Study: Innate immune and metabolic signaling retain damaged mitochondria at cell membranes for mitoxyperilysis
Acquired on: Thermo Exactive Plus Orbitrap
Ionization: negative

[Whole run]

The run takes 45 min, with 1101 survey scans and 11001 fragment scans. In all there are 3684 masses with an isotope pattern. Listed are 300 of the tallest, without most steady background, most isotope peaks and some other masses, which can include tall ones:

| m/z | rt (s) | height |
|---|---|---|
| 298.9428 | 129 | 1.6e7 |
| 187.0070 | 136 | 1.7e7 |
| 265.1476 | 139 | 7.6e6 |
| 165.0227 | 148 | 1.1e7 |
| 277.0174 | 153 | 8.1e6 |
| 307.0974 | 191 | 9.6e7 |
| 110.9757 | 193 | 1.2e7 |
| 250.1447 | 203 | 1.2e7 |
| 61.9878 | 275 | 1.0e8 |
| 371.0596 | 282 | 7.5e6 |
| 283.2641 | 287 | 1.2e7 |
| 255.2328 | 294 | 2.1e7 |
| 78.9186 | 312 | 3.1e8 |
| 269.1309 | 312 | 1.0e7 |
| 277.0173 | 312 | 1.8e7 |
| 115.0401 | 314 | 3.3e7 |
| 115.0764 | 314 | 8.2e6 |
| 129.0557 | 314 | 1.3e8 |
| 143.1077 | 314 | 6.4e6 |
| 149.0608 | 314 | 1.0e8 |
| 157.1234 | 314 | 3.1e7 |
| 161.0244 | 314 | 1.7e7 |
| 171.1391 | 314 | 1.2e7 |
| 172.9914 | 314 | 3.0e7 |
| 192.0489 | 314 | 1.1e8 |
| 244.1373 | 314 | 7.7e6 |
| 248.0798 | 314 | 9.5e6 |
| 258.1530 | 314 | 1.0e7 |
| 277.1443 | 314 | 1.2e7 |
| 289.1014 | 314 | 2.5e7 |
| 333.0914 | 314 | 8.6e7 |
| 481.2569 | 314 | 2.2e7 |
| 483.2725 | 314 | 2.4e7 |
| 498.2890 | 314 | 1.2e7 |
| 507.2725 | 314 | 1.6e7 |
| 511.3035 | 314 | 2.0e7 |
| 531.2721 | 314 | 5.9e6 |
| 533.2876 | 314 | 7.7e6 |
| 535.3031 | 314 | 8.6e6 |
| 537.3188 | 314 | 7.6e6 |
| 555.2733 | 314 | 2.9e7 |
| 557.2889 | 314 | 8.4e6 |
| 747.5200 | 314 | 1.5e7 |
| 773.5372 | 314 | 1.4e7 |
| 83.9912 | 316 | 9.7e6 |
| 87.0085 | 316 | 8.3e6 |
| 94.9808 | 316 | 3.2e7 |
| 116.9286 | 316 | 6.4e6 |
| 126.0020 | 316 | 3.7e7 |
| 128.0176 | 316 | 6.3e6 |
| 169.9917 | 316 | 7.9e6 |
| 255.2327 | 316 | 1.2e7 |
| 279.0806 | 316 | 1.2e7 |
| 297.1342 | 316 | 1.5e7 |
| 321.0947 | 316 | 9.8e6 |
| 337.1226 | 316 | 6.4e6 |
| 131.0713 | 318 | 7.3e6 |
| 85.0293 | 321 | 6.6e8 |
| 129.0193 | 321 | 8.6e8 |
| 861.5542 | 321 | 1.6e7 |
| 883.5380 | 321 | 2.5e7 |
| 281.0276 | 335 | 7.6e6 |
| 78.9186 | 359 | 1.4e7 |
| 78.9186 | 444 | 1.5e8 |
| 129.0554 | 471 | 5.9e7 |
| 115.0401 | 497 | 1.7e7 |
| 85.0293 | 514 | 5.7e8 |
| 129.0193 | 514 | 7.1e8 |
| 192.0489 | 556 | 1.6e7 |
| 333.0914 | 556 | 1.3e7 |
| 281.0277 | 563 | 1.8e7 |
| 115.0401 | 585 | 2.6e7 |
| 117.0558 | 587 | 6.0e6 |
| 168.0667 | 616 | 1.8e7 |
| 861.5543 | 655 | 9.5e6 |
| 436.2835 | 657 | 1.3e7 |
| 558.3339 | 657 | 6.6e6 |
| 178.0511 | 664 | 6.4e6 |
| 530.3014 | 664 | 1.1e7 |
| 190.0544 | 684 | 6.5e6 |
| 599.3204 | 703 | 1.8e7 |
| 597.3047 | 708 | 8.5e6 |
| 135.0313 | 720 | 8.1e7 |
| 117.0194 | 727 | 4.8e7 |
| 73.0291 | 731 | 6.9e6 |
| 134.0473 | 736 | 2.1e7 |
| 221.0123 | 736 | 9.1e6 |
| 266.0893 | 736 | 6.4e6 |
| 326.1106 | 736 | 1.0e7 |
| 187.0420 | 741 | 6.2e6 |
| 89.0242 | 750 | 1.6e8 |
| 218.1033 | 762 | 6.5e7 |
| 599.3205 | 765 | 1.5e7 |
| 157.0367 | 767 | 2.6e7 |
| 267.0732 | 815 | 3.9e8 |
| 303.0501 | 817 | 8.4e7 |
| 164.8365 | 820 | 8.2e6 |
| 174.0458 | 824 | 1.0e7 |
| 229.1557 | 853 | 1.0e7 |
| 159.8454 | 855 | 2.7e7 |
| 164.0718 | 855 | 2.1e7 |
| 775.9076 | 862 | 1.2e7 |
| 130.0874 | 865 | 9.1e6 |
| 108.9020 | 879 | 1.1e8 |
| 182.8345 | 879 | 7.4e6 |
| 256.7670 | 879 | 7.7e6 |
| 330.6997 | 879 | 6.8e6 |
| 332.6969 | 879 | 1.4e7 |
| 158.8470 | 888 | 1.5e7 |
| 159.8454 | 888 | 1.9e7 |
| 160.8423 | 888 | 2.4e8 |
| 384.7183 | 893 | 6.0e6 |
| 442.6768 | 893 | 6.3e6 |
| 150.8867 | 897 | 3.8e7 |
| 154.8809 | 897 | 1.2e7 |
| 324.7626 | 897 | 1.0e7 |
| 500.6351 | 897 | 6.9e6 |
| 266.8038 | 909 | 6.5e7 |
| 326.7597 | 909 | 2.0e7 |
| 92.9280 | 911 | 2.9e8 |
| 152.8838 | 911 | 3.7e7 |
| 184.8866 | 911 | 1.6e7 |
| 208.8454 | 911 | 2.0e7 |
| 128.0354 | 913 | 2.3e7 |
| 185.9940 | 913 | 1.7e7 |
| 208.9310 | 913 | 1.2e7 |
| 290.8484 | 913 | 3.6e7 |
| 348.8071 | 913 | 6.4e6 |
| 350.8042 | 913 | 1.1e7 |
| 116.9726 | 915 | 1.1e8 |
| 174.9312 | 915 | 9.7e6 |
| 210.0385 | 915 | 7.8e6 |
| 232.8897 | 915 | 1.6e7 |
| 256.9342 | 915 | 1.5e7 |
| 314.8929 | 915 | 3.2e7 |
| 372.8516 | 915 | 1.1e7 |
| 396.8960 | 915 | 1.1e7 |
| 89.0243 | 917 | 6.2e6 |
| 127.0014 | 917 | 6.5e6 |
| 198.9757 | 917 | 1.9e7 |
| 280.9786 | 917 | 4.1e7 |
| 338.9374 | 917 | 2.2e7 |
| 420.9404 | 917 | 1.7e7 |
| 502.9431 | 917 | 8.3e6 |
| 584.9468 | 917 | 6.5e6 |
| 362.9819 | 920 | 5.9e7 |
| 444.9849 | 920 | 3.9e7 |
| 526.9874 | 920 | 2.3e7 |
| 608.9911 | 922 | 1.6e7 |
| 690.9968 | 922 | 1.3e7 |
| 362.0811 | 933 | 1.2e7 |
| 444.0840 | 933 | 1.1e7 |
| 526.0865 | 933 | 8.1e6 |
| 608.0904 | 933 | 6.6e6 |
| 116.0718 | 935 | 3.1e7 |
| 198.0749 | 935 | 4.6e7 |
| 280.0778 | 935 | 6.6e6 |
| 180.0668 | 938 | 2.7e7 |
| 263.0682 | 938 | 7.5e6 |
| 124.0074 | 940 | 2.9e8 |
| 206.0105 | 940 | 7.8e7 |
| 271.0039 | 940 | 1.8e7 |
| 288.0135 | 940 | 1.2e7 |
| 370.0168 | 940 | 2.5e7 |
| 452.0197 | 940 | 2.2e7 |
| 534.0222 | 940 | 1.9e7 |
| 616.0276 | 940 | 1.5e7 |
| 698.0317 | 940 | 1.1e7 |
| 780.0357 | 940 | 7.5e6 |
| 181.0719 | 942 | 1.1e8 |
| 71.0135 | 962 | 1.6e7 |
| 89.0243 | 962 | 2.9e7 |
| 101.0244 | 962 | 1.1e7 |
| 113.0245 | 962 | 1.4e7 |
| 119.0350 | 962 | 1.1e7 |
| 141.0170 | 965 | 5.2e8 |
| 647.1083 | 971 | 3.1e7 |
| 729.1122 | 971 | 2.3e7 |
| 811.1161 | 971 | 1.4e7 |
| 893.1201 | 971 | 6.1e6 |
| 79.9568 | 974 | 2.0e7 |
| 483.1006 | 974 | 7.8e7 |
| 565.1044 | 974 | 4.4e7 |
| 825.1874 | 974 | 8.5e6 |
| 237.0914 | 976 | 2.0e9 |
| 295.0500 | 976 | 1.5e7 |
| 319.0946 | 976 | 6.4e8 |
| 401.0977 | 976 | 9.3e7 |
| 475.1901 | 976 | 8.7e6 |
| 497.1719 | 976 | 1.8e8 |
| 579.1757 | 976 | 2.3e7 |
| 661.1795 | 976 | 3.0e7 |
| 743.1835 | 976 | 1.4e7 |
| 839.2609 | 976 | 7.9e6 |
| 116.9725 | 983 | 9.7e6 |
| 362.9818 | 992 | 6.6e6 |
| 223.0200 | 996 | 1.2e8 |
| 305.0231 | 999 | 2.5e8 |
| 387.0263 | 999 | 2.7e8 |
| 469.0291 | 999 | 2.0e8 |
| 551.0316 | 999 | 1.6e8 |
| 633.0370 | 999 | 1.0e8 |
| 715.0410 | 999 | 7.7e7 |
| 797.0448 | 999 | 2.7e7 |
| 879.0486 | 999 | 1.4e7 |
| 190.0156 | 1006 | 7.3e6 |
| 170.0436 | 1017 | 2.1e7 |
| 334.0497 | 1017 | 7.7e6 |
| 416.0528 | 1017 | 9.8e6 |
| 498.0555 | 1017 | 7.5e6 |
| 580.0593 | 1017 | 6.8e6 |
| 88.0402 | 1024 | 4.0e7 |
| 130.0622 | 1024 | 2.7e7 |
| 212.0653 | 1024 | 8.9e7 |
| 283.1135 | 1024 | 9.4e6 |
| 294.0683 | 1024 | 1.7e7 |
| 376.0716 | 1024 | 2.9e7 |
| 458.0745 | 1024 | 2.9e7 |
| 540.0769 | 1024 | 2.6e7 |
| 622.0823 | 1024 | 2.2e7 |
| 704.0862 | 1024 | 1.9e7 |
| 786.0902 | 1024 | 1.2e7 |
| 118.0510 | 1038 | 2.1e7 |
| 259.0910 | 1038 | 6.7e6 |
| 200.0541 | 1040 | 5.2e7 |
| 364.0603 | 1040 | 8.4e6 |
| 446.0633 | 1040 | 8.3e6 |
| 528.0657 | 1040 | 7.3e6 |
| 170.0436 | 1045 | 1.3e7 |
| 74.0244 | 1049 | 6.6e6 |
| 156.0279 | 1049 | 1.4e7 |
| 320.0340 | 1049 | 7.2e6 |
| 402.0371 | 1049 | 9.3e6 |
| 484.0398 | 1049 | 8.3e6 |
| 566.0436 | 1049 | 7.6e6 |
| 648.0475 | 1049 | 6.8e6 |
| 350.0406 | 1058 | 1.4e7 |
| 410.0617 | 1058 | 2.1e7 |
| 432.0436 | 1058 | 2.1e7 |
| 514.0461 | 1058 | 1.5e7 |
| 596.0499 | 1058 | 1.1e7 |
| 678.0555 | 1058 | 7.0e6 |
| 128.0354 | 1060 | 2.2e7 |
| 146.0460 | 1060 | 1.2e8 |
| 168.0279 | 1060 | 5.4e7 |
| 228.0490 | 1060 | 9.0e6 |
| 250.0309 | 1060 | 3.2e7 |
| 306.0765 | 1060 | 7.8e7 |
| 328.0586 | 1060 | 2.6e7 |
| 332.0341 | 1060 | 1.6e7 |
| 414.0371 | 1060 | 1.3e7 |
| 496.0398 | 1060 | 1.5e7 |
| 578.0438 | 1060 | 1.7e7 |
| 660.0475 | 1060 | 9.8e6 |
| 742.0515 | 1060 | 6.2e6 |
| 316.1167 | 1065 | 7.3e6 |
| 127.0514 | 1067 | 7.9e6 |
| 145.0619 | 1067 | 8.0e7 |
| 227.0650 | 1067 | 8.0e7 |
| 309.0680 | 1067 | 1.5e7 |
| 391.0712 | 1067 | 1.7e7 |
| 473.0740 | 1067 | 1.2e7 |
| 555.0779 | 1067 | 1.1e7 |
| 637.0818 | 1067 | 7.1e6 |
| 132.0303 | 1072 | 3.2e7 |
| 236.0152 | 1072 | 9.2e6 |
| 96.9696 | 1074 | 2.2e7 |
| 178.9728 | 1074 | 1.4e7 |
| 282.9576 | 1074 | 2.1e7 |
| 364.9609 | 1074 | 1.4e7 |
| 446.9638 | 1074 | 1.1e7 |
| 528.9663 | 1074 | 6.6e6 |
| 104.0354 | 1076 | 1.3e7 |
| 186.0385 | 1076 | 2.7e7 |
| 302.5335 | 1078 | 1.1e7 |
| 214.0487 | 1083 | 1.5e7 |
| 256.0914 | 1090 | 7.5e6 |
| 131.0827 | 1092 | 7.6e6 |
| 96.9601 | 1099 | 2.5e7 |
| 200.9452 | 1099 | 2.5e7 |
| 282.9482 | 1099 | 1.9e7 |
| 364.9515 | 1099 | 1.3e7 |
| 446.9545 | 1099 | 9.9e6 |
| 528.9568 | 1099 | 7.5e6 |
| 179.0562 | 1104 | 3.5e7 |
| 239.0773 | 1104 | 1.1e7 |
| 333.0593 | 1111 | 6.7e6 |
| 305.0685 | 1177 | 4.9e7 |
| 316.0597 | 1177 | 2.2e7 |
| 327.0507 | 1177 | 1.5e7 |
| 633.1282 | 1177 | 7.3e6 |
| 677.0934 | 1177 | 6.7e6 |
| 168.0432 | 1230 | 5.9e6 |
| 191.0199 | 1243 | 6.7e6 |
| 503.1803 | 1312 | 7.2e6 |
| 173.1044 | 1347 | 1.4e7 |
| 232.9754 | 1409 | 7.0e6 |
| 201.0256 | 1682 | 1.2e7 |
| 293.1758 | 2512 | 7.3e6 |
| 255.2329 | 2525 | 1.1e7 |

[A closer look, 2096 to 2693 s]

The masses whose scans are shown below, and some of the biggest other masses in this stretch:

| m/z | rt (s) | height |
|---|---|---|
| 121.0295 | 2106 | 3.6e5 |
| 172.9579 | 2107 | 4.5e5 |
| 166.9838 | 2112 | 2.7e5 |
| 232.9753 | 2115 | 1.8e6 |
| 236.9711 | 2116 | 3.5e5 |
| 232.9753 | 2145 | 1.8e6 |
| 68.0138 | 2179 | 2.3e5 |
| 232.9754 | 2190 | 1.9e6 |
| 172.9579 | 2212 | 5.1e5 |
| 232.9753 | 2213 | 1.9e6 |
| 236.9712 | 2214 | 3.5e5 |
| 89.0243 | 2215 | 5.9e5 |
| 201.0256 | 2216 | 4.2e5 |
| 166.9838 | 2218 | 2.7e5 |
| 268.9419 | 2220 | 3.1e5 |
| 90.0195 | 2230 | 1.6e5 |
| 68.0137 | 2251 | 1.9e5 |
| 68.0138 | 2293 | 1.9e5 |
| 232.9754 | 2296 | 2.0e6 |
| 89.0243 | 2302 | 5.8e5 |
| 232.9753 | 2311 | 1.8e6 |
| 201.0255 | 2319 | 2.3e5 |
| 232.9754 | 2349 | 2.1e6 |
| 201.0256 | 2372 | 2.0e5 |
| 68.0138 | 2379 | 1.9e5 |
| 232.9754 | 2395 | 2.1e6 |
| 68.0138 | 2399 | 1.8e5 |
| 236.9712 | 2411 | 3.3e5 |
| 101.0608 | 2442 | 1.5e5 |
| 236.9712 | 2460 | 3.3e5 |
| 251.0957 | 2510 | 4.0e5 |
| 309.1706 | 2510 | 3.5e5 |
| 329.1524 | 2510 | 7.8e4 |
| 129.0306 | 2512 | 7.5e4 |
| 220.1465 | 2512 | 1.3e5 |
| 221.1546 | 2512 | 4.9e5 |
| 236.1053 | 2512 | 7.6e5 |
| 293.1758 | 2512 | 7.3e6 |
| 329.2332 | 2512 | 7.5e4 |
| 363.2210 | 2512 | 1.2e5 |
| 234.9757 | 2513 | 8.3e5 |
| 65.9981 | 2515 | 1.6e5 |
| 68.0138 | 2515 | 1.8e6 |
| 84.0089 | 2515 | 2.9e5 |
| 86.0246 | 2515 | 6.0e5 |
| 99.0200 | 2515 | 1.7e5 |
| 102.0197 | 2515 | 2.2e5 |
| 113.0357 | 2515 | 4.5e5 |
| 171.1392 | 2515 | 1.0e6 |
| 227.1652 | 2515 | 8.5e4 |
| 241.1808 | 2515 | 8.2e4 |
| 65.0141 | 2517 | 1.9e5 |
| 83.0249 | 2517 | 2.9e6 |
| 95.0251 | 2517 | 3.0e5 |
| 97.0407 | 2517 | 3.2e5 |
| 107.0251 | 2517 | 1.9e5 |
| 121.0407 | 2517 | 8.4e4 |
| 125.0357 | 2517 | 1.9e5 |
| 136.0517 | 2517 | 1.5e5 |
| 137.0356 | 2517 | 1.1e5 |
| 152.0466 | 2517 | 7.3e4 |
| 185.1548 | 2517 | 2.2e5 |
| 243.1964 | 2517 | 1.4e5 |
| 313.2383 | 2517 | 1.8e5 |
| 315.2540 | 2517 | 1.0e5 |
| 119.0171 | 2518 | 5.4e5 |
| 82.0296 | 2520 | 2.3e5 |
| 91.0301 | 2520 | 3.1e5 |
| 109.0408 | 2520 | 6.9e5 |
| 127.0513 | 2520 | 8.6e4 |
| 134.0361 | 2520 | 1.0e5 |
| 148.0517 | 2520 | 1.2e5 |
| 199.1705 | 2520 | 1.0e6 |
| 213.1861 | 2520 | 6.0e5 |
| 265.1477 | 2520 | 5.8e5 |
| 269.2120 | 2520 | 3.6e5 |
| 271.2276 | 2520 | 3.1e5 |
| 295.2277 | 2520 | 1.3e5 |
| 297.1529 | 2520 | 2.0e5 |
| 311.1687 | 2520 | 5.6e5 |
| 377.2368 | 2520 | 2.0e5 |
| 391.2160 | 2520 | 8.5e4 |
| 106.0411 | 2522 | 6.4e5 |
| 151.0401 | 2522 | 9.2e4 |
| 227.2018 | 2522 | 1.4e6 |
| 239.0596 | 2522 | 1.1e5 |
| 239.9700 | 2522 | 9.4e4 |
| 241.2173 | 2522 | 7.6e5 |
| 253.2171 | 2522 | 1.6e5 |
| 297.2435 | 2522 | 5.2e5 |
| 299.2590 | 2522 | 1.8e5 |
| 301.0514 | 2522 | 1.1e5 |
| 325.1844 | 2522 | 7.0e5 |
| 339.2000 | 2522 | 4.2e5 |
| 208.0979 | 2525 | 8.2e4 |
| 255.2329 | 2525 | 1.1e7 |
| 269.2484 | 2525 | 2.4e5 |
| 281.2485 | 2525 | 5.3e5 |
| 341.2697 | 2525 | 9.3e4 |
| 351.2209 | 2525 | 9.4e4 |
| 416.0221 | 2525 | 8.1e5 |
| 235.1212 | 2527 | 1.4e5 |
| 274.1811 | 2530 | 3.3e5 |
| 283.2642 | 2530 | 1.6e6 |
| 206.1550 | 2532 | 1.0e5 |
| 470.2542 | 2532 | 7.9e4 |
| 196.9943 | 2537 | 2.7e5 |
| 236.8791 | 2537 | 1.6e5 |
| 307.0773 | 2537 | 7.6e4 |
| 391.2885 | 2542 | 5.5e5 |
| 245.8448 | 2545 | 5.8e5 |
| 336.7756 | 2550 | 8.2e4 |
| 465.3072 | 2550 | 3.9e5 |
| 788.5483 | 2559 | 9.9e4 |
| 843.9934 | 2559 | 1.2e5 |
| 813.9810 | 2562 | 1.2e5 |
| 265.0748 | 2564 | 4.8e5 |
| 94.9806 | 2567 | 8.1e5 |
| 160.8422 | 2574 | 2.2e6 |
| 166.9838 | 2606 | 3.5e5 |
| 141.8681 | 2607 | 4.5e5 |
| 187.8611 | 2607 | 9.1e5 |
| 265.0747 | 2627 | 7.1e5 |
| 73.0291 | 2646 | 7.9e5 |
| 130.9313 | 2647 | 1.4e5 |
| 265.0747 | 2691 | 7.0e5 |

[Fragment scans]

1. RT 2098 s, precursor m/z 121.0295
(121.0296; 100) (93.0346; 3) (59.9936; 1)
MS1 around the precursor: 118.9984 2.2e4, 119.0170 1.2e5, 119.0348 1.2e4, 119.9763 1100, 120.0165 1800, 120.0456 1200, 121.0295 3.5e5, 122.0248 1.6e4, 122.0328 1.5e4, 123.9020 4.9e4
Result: C7H5O2-; most likely C7H6O2 as [M-H]-. No structure assigned. A better scan would help confirm this.

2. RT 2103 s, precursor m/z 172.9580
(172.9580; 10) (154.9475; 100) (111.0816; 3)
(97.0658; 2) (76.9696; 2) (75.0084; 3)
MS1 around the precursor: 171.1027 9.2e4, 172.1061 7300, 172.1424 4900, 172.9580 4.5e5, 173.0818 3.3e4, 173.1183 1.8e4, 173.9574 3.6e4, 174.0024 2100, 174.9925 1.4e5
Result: Likely inorganic or metal-containing ion.

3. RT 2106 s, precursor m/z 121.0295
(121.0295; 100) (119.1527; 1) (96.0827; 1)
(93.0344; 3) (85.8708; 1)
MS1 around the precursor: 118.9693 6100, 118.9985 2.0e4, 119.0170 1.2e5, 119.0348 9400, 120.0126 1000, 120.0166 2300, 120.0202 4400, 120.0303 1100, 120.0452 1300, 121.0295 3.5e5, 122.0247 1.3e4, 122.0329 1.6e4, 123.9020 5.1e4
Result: C7H5O2-; most likely C7H6O2 as [M-H]-. No structure assigned.

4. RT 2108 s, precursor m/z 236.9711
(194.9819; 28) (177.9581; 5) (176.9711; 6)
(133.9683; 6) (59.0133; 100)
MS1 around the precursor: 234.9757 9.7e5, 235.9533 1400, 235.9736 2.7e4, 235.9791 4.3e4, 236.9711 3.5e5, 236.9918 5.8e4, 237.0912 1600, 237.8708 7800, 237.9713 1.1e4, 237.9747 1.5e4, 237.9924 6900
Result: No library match. Formula candidates: C6H5O8S- 0.67. Top candidate: [M-H]- of C6H6O8S. Fragments with one fitting formula: 59.0133 C2H3O2-.

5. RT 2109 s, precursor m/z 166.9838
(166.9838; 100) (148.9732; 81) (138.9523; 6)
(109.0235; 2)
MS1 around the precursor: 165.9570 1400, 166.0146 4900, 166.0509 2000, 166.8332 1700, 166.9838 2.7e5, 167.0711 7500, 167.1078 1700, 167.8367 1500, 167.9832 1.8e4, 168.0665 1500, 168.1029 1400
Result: Likely inorganic or metal-containing ion.

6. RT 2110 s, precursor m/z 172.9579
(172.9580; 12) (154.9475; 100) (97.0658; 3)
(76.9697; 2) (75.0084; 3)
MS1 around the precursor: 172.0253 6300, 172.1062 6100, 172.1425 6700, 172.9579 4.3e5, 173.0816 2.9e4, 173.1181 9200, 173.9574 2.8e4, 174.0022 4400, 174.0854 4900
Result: Likely inorganic or metal-containing ion.

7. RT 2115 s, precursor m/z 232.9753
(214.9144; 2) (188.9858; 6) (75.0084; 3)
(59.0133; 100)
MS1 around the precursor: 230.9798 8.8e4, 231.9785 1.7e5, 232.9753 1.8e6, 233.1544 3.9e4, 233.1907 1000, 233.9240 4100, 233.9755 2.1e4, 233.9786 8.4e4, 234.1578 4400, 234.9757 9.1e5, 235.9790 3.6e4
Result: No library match. Formula candidates: C7H5O7S- 0.49. Fragments with one fitting formula: 59.0133 C2H3O2-.

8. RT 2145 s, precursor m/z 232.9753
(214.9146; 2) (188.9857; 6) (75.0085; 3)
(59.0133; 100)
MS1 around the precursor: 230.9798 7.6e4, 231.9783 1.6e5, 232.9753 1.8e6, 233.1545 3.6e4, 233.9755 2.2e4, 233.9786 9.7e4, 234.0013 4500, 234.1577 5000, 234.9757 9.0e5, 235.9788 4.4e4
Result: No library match. Formula candidates: C7H5O7S- 0.29. Fragments with one fitting formula: 59.0133 C2H3O2-.

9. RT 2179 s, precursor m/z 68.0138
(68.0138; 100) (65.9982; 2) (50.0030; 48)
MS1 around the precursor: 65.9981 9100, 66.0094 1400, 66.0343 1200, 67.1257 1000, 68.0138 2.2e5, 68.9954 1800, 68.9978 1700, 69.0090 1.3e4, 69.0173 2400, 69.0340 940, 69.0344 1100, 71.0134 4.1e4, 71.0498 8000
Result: C3H2NO-; most likely C3H3NO as [M-H]-. No structure assigned.

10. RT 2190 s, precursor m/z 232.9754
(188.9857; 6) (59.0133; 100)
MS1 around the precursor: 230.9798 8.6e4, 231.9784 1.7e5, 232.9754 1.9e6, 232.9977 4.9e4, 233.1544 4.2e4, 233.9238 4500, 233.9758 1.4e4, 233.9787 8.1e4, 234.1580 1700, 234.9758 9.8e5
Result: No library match. Formula candidates: C7H5O7S- 0.59. Top candidate: [M-H]- of C7H6O7S. Fragments with one fitting formula: 59.0133 C2H3O2-.

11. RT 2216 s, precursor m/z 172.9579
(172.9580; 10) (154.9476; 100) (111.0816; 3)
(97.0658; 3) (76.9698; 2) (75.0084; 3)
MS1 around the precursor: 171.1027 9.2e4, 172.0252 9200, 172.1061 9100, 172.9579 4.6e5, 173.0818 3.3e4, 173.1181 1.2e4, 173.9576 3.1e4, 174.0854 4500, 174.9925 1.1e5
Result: Likely inorganic or metal-containing ion. A better scan would help confirm this.

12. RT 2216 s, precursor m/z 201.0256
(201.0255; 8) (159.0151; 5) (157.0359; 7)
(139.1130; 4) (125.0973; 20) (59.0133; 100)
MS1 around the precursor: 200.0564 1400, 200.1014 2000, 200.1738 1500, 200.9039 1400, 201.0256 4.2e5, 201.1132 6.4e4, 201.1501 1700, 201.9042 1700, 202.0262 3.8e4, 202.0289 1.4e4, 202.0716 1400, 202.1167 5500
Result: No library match. Formula candidates: C5H13O4S2- 0.09.

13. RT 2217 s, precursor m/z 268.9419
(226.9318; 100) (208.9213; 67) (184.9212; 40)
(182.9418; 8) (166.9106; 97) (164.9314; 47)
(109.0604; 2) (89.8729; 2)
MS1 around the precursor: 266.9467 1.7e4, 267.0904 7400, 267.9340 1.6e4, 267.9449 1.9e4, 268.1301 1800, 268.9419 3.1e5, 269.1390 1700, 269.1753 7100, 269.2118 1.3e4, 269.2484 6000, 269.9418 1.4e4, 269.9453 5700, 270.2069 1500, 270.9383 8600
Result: Likely inorganic or metal-containing ion.

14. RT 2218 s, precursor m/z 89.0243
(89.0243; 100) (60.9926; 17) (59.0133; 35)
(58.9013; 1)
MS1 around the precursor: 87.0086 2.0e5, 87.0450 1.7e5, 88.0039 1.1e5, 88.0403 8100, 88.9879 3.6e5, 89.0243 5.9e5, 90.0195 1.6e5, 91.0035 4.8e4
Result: Ion formula probably C3H5O3-.

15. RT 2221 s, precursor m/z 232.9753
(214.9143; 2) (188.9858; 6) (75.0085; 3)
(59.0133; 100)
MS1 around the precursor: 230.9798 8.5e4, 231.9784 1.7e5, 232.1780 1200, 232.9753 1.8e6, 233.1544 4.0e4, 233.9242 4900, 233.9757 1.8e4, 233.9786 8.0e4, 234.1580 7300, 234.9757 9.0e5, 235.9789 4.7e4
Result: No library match. Formula candidates: C7H5O7S- 0.59. Top candidate: [M-H]- of C7H6O7S. Fragments with one fitting formula: 59.0133 C2H3O2-.

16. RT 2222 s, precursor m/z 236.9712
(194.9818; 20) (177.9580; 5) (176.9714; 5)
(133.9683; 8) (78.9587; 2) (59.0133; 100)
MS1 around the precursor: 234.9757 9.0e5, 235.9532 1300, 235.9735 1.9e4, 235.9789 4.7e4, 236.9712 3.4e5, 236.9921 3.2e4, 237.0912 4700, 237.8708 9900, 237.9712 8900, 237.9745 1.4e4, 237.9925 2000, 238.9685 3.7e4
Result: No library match. Formula candidates: C6H5O8S- 0.71. Top candidate: [M-H]- of C6H6O8S. Fragments with one fitting formula: 59.0133 C2H3O2-.

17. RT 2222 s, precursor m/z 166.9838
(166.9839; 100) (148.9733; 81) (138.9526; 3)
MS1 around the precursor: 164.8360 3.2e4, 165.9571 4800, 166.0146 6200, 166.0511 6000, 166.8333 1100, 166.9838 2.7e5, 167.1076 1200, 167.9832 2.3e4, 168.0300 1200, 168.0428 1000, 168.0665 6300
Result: Reads as iron adduct ion (FeC3H11O2S-).

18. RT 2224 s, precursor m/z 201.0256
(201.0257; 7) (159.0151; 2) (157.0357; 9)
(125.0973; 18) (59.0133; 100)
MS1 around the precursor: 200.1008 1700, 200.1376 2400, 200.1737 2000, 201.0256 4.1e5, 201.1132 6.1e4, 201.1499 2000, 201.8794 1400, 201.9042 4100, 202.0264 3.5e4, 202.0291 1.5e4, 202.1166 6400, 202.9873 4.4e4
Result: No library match. No confident formula.

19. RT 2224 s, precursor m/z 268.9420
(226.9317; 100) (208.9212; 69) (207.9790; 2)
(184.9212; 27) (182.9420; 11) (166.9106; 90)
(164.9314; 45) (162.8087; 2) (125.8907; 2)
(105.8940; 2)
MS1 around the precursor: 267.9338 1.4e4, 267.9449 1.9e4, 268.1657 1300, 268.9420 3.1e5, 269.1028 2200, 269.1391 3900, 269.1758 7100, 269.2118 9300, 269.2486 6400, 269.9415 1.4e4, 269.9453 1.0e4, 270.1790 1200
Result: Likely inorganic or metal-containing ion.

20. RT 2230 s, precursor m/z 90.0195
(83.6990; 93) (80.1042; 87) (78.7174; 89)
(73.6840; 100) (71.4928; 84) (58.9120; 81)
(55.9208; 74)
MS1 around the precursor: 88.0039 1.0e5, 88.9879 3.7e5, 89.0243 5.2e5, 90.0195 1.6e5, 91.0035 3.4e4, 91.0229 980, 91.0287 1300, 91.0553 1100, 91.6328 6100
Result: Ion formula probably C2H4NO3-. Much of the strong signal is not assigned to this ion.

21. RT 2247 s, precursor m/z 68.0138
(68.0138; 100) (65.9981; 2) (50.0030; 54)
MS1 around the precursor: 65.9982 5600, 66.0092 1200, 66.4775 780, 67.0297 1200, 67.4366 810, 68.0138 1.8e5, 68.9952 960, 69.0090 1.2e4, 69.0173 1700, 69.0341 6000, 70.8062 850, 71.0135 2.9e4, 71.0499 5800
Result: C3H2NO-; most likely C3H3NO as [M-H]-. No structure assigned.

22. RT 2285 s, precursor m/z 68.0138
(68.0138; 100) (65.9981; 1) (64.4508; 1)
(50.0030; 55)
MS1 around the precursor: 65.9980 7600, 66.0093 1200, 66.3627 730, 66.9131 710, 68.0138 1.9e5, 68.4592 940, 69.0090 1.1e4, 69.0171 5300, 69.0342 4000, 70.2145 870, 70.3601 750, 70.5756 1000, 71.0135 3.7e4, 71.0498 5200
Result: C3H2NO-; most likely C3H3NO as [M-H]-. No structure assigned.

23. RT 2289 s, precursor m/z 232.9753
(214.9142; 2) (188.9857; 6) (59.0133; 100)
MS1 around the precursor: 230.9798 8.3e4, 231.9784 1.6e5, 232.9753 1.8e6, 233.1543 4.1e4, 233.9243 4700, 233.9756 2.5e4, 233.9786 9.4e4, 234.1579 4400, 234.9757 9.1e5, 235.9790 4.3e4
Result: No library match. Formula candidates: C7H5O7S- 0.26. Fragments with one fitting formula: 59.0133 C2H3O2-.

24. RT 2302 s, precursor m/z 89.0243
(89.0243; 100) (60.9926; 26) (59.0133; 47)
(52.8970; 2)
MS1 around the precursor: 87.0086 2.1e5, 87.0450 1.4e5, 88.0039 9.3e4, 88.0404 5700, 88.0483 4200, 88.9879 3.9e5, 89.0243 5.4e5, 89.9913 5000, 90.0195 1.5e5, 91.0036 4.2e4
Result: Peaks explained: 60.9926 CHO3-, 59.0133 C2H3O2-. C3H5O3-; most likely C3H6O3 as [M-H]-. No structure assigned.
Ranked candidates for C3H6O3 [M-H]-:
  oxetane-2,2-diol, OC1(O)CCO1 (7%)
  Methoxyacetic acid, COCC(=O)O (4%)
  Glyceraldehyde, O=CC(O)CO (3%)
  oxetane-2,4-diol, OC1CC(O)O1 (3%)
  2-methyloxirane-2,3-diol, CC1(O)OC1O (3%)
  none of these (80%)

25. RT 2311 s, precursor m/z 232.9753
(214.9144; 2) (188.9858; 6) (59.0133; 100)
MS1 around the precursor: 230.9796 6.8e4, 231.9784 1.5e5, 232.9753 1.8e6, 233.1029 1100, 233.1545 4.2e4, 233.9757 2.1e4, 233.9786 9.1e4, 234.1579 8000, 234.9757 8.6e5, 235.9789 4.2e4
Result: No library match. Formula candidates: C7H5O7S- 0.34. Fragments with one fitting formula: 59.0133 C2H3O2-.

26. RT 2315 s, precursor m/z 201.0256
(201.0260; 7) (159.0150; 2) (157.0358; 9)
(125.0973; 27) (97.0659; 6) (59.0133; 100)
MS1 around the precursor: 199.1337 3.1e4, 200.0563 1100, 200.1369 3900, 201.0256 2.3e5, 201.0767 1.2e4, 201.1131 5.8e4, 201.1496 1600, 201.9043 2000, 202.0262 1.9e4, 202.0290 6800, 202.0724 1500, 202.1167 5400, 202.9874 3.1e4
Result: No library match. No confident formula.

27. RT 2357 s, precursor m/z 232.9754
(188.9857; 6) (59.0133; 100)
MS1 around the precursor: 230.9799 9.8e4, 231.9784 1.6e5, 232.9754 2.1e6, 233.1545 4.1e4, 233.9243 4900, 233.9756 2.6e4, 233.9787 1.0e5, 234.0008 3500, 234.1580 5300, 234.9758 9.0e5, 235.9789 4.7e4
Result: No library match. Formula candidates: C7H5O7S- 0.22. Fragments with one fitting formula: 59.0133 C2H3O2-.

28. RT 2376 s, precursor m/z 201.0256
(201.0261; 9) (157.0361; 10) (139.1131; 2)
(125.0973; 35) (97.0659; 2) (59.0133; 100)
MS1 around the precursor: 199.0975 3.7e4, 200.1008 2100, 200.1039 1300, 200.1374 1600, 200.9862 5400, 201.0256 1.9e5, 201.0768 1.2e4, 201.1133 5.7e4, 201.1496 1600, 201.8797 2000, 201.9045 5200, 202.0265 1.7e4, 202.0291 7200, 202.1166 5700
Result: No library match. No confident formula. Mass differences fit CO2 to 157.0361.

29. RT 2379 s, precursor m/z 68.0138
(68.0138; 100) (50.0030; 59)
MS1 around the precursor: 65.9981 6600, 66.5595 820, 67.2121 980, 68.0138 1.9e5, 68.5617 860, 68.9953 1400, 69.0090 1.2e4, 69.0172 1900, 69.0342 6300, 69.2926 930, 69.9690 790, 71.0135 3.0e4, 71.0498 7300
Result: C3H2NO-; most likely C3H3NO as [M-H]-. No structure assigned.

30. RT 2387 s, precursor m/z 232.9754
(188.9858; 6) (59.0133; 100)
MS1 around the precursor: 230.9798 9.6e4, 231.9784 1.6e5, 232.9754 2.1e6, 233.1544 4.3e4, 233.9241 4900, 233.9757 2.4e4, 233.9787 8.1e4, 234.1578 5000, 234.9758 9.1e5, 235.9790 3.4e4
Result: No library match. Formula candidates: C7H5O7S- 0.21. Fragments with one fitting formula: 59.0133 C2H3O2-.

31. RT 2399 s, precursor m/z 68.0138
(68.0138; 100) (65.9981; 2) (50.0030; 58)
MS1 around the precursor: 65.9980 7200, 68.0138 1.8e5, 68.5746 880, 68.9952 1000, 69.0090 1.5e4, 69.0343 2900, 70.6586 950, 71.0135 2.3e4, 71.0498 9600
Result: C3H2NO-; most likely C3H3NO as [M-H]-. No structure assigned.

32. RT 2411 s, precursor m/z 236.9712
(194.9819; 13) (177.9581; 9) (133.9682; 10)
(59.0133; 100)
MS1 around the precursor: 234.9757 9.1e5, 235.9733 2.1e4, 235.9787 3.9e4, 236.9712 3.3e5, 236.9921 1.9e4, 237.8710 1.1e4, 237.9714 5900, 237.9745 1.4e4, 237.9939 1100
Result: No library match. Formula candidates: C6H5O8S- 0.79. Top candidate: [M-H]- of C6H6O8S. Fragments with one fitting formula: 59.0133 C2H3O2-.

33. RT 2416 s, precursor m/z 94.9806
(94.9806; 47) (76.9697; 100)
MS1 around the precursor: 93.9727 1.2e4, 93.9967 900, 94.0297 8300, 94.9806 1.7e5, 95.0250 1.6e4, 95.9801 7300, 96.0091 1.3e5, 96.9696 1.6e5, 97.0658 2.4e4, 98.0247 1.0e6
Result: Ion formula probably CH3O3S-.
Ranked candidates for CH4O3S [M-H]-:
  hydroxymethanesulfinic acid, O=S(O)CO (29%)
  C=S(=O)(O)O (16%)
  none of these (55%)

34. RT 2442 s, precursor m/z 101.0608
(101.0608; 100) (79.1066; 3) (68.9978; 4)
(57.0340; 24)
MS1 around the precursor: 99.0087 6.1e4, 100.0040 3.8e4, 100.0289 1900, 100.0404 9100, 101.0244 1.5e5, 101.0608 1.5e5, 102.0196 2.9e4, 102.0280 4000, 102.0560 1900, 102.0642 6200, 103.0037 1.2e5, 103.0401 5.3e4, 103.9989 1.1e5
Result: C5H9O2-; most likely C5H10O2 as [M-H]-. No structure assigned.
Ranked candidates for C5H10O2 [M-H]-:
  isovalerate, CC(C)CC(=O)O (37%)
  2-methylbutanoate, CCC(C)C(=O)O (11%)
  2-(hydroxymethyl)-2-methylcyclopropan-1-ol, CC1(CO)CC1O (4%)
  none of these (48%)

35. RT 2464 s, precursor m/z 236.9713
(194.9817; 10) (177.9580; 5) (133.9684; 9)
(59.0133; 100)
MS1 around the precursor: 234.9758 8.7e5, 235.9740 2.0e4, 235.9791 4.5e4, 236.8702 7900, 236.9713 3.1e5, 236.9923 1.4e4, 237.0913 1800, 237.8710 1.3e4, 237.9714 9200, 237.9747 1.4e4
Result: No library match. Formula candidates: C6H5O8S- 0.76. Top candidate: [M-H]- of C6H6O8S. Fragments with one fitting formula: 59.0133 C2H3O2-.

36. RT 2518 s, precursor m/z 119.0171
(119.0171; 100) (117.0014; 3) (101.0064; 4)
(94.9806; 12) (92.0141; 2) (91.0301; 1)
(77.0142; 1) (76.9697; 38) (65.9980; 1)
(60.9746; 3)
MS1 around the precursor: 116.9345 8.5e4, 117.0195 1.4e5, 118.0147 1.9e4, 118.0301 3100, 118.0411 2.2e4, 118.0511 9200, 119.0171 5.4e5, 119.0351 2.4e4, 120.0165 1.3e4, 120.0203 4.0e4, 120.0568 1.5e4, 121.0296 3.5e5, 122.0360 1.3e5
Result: Likely inorganic or metal-containing ion.

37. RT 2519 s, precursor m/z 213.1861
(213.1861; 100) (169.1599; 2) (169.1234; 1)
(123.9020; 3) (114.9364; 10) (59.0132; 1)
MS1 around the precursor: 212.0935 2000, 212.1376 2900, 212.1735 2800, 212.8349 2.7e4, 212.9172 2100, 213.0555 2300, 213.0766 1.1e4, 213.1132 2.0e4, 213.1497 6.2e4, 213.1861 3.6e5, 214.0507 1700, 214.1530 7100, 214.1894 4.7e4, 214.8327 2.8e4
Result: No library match. No confident formula. Fragments with one fitting formula: 169.1599 C11H21O-, 59.0132 C2H3O2-.

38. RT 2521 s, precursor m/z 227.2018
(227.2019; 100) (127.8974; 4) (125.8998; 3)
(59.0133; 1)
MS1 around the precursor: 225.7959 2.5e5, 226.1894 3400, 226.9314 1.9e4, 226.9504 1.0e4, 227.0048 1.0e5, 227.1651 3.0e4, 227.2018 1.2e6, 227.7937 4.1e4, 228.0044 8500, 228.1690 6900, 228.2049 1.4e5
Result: Ion formula probably C14H27O2-.

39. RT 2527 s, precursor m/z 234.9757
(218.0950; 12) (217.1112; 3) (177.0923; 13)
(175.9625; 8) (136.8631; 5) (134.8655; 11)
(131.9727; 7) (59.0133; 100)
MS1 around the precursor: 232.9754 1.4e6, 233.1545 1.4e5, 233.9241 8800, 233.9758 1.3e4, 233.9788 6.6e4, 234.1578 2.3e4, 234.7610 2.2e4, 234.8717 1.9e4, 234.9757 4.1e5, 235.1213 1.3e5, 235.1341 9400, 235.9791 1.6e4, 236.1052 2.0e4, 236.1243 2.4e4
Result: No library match. Formula candidates: C6H4ClN2O6- 0.18. Fragments with one fitting formula: 59.0133 C2H3O2-.

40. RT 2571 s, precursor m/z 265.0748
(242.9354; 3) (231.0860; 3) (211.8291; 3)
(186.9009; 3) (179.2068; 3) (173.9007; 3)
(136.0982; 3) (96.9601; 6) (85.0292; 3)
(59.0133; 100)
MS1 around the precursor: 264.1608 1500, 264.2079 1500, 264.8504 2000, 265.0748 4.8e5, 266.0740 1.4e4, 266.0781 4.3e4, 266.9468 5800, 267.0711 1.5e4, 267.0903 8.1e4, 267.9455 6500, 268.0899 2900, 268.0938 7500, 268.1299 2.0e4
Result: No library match. Formula candidates: C10H17O6S- 0.46. Fragments with one fitting formula: 59.0133 C2H3O2-.

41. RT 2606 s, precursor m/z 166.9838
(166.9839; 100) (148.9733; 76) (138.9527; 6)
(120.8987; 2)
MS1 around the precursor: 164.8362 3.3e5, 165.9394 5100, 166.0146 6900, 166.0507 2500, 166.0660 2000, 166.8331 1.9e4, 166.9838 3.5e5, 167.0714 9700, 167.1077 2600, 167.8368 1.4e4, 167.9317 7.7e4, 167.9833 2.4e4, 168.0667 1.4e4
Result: Reads as iron adduct ion (FeC3H11O2S-). A better scan would help confirm this.

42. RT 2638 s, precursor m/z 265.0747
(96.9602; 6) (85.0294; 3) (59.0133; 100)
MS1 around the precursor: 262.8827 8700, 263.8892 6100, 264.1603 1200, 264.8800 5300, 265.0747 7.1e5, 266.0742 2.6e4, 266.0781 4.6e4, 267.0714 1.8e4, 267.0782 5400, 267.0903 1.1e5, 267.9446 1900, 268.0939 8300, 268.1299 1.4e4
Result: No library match. Formula candidates: C10H17O6S- 0.62; C12H14N2O3P- 0.20. Top candidate: [M-H]- of C10H18O6S. Fragments with one fitting formula: 59.0133 C2H3O2-.

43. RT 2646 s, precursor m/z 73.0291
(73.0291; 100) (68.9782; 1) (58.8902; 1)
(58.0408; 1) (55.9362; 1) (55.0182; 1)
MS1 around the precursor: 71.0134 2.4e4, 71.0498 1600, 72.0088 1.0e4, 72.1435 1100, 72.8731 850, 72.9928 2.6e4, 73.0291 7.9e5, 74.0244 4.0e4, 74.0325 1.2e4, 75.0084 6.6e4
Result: Ion formula probably C3H5O2-.

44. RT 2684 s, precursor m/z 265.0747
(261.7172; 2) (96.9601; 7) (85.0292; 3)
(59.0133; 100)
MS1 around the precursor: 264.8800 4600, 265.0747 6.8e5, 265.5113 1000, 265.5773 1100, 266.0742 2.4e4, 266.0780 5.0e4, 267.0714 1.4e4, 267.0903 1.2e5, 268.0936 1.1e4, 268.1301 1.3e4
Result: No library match. Formula candidates: C10H17O6S- 0.76; C13H14ClN2O2- 0.10. Top candidate: [M-H]- of C10H18O6S. Under C10H17O6S-: fragment formulas: 96.9601 HO4S-, 59.0133 C2H3O2-.

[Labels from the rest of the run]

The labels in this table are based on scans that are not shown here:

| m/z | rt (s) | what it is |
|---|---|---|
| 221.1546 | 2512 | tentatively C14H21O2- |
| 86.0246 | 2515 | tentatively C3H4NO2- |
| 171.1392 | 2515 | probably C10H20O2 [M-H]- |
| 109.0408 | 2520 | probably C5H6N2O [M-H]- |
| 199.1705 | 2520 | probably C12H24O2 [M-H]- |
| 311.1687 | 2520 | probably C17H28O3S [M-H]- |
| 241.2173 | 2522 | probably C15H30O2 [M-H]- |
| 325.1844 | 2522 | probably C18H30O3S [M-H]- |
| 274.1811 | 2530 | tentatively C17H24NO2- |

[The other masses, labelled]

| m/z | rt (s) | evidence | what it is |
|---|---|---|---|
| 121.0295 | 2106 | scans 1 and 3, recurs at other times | probably C7H6O2 [M-H]- (perhaps background, or a peak's tail) |
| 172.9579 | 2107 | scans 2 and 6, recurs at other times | probably an inorganic or metal-containing ion (perhaps background, or a peak's tail) |
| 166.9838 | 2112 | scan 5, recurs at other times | probably an inorganic or metal-containing ion (perhaps background, or a peak's tail) |
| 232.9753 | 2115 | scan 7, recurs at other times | no label (perhaps background, or a peak's tail) |
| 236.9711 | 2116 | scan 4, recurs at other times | no label (perhaps background, or a peak's tail) |
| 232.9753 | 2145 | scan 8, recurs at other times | no label (perhaps background, or a peak's tail) |
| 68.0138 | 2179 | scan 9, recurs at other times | probably C3H3NO [M-H]- (perhaps background, or a peak's tail) |
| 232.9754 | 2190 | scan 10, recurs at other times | no label (perhaps background, or a peak's tail) |
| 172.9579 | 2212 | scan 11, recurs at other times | probably an inorganic or metal-containing ion (perhaps background, or a peak's tail) |
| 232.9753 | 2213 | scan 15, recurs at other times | no label (perhaps background, or a peak's tail) |
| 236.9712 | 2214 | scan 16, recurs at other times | no label (perhaps background, or a peak's tail) |
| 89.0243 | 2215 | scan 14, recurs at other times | tentatively C3H5O3- (perhaps background, or a peak's tail) |
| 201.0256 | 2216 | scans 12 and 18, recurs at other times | no label (perhaps background, or a peak's tail) |
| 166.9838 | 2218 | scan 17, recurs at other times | probably an iron adduct ion (perhaps background, or a peak's tail) |
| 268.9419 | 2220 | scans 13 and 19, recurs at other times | probably an inorganic or metal-containing ion (perhaps background, or a peak's tail) |
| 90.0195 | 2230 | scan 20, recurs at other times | tentatively C2H4NO3- (the spectrum may be mixed) (perhaps background, or a peak's tail) |
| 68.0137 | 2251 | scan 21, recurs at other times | probably C3H3NO [M-H]- (perhaps background, or a peak's tail) |
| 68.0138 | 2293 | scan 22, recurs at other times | probably C3H3NO [M-H]- (perhaps background, or a peak's tail) |
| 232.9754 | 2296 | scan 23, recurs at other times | no label (perhaps background, or a peak's tail) |
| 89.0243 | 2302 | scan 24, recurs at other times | probably C3H6O3 [M-H]- (perhaps background, or a peak's tail) |
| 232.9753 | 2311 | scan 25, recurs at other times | no label (perhaps background, or a peak's tail) |
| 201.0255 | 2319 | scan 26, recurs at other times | no label (perhaps background, or a peak's tail) |
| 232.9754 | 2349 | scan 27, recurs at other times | no label (perhaps background, or a peak's tail) |
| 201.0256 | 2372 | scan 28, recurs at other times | no label (perhaps background, or a peak's tail) |
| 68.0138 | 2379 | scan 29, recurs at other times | probably C3H3NO [M-H]- (perhaps background, or a peak's tail) |
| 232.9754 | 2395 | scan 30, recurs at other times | no label (perhaps background, or a peak's tail) |
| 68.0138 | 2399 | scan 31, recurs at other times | probably C3H3NO [M-H]- (perhaps background, or a peak's tail) |
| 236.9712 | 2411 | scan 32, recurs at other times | no label (perhaps background, or a peak's tail) |
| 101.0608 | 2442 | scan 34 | probably C5H10O2 [M-H]- |
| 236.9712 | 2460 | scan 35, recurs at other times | no label (perhaps background, or a peak's tail) |
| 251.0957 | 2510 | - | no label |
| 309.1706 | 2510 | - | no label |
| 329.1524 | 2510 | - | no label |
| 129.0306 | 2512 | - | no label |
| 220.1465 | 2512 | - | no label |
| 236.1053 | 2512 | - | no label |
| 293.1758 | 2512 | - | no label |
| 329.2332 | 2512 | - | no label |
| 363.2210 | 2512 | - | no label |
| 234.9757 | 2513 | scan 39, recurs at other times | no label (perhaps background, or a peak's tail) |
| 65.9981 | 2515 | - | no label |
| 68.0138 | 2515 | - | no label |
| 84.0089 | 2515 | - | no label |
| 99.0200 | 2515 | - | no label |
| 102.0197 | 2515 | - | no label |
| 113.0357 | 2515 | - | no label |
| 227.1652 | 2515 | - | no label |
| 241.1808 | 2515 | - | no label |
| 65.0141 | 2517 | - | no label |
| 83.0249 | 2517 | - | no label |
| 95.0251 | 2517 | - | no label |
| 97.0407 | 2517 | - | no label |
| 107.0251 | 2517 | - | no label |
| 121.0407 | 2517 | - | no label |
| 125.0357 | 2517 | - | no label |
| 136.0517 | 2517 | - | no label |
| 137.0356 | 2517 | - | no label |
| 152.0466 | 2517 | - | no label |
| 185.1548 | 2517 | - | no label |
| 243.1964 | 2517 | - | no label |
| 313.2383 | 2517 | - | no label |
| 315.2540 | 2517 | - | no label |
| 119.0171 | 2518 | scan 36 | probably an inorganic or metal-containing ion |
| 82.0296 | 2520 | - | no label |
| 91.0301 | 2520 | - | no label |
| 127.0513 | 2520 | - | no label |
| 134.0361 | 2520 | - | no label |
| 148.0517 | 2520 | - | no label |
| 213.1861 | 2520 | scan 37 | no label |
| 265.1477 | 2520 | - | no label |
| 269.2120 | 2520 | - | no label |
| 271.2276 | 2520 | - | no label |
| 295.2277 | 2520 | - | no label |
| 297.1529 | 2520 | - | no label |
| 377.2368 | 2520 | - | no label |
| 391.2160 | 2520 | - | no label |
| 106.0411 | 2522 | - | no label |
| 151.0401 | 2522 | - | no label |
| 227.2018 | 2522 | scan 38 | tentatively C14H27O2- |
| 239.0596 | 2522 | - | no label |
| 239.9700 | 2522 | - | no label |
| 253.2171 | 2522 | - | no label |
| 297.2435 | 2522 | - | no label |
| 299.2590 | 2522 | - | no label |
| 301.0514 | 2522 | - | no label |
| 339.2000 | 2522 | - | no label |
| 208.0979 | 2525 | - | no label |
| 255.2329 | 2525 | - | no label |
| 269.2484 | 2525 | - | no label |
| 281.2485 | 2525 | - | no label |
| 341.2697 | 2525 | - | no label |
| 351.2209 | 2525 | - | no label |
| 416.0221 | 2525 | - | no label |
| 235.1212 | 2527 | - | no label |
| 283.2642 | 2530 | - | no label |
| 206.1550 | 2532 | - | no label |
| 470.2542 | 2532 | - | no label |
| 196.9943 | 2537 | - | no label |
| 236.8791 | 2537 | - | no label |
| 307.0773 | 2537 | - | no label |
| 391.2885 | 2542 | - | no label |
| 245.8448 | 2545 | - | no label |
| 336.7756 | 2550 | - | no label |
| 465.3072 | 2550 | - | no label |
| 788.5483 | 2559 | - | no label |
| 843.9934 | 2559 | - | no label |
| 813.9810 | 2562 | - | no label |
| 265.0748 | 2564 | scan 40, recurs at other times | no label (perhaps background, or a peak's tail) |
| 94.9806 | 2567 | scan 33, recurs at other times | tentatively CH3O3S- (perhaps background, or a peak's tail) |
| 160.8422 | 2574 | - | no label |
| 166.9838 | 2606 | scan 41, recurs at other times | probably an iron adduct ion (perhaps background, or a peak's tail) |
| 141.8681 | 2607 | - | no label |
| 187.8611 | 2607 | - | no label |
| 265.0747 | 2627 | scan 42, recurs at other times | no label (perhaps background, or a peak's tail) |
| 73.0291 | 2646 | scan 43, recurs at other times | tentatively C3H5O2- (perhaps background, or a peak's tail) |
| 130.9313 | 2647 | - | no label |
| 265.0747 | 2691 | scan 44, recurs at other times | no label (perhaps background, or a peak's tail) |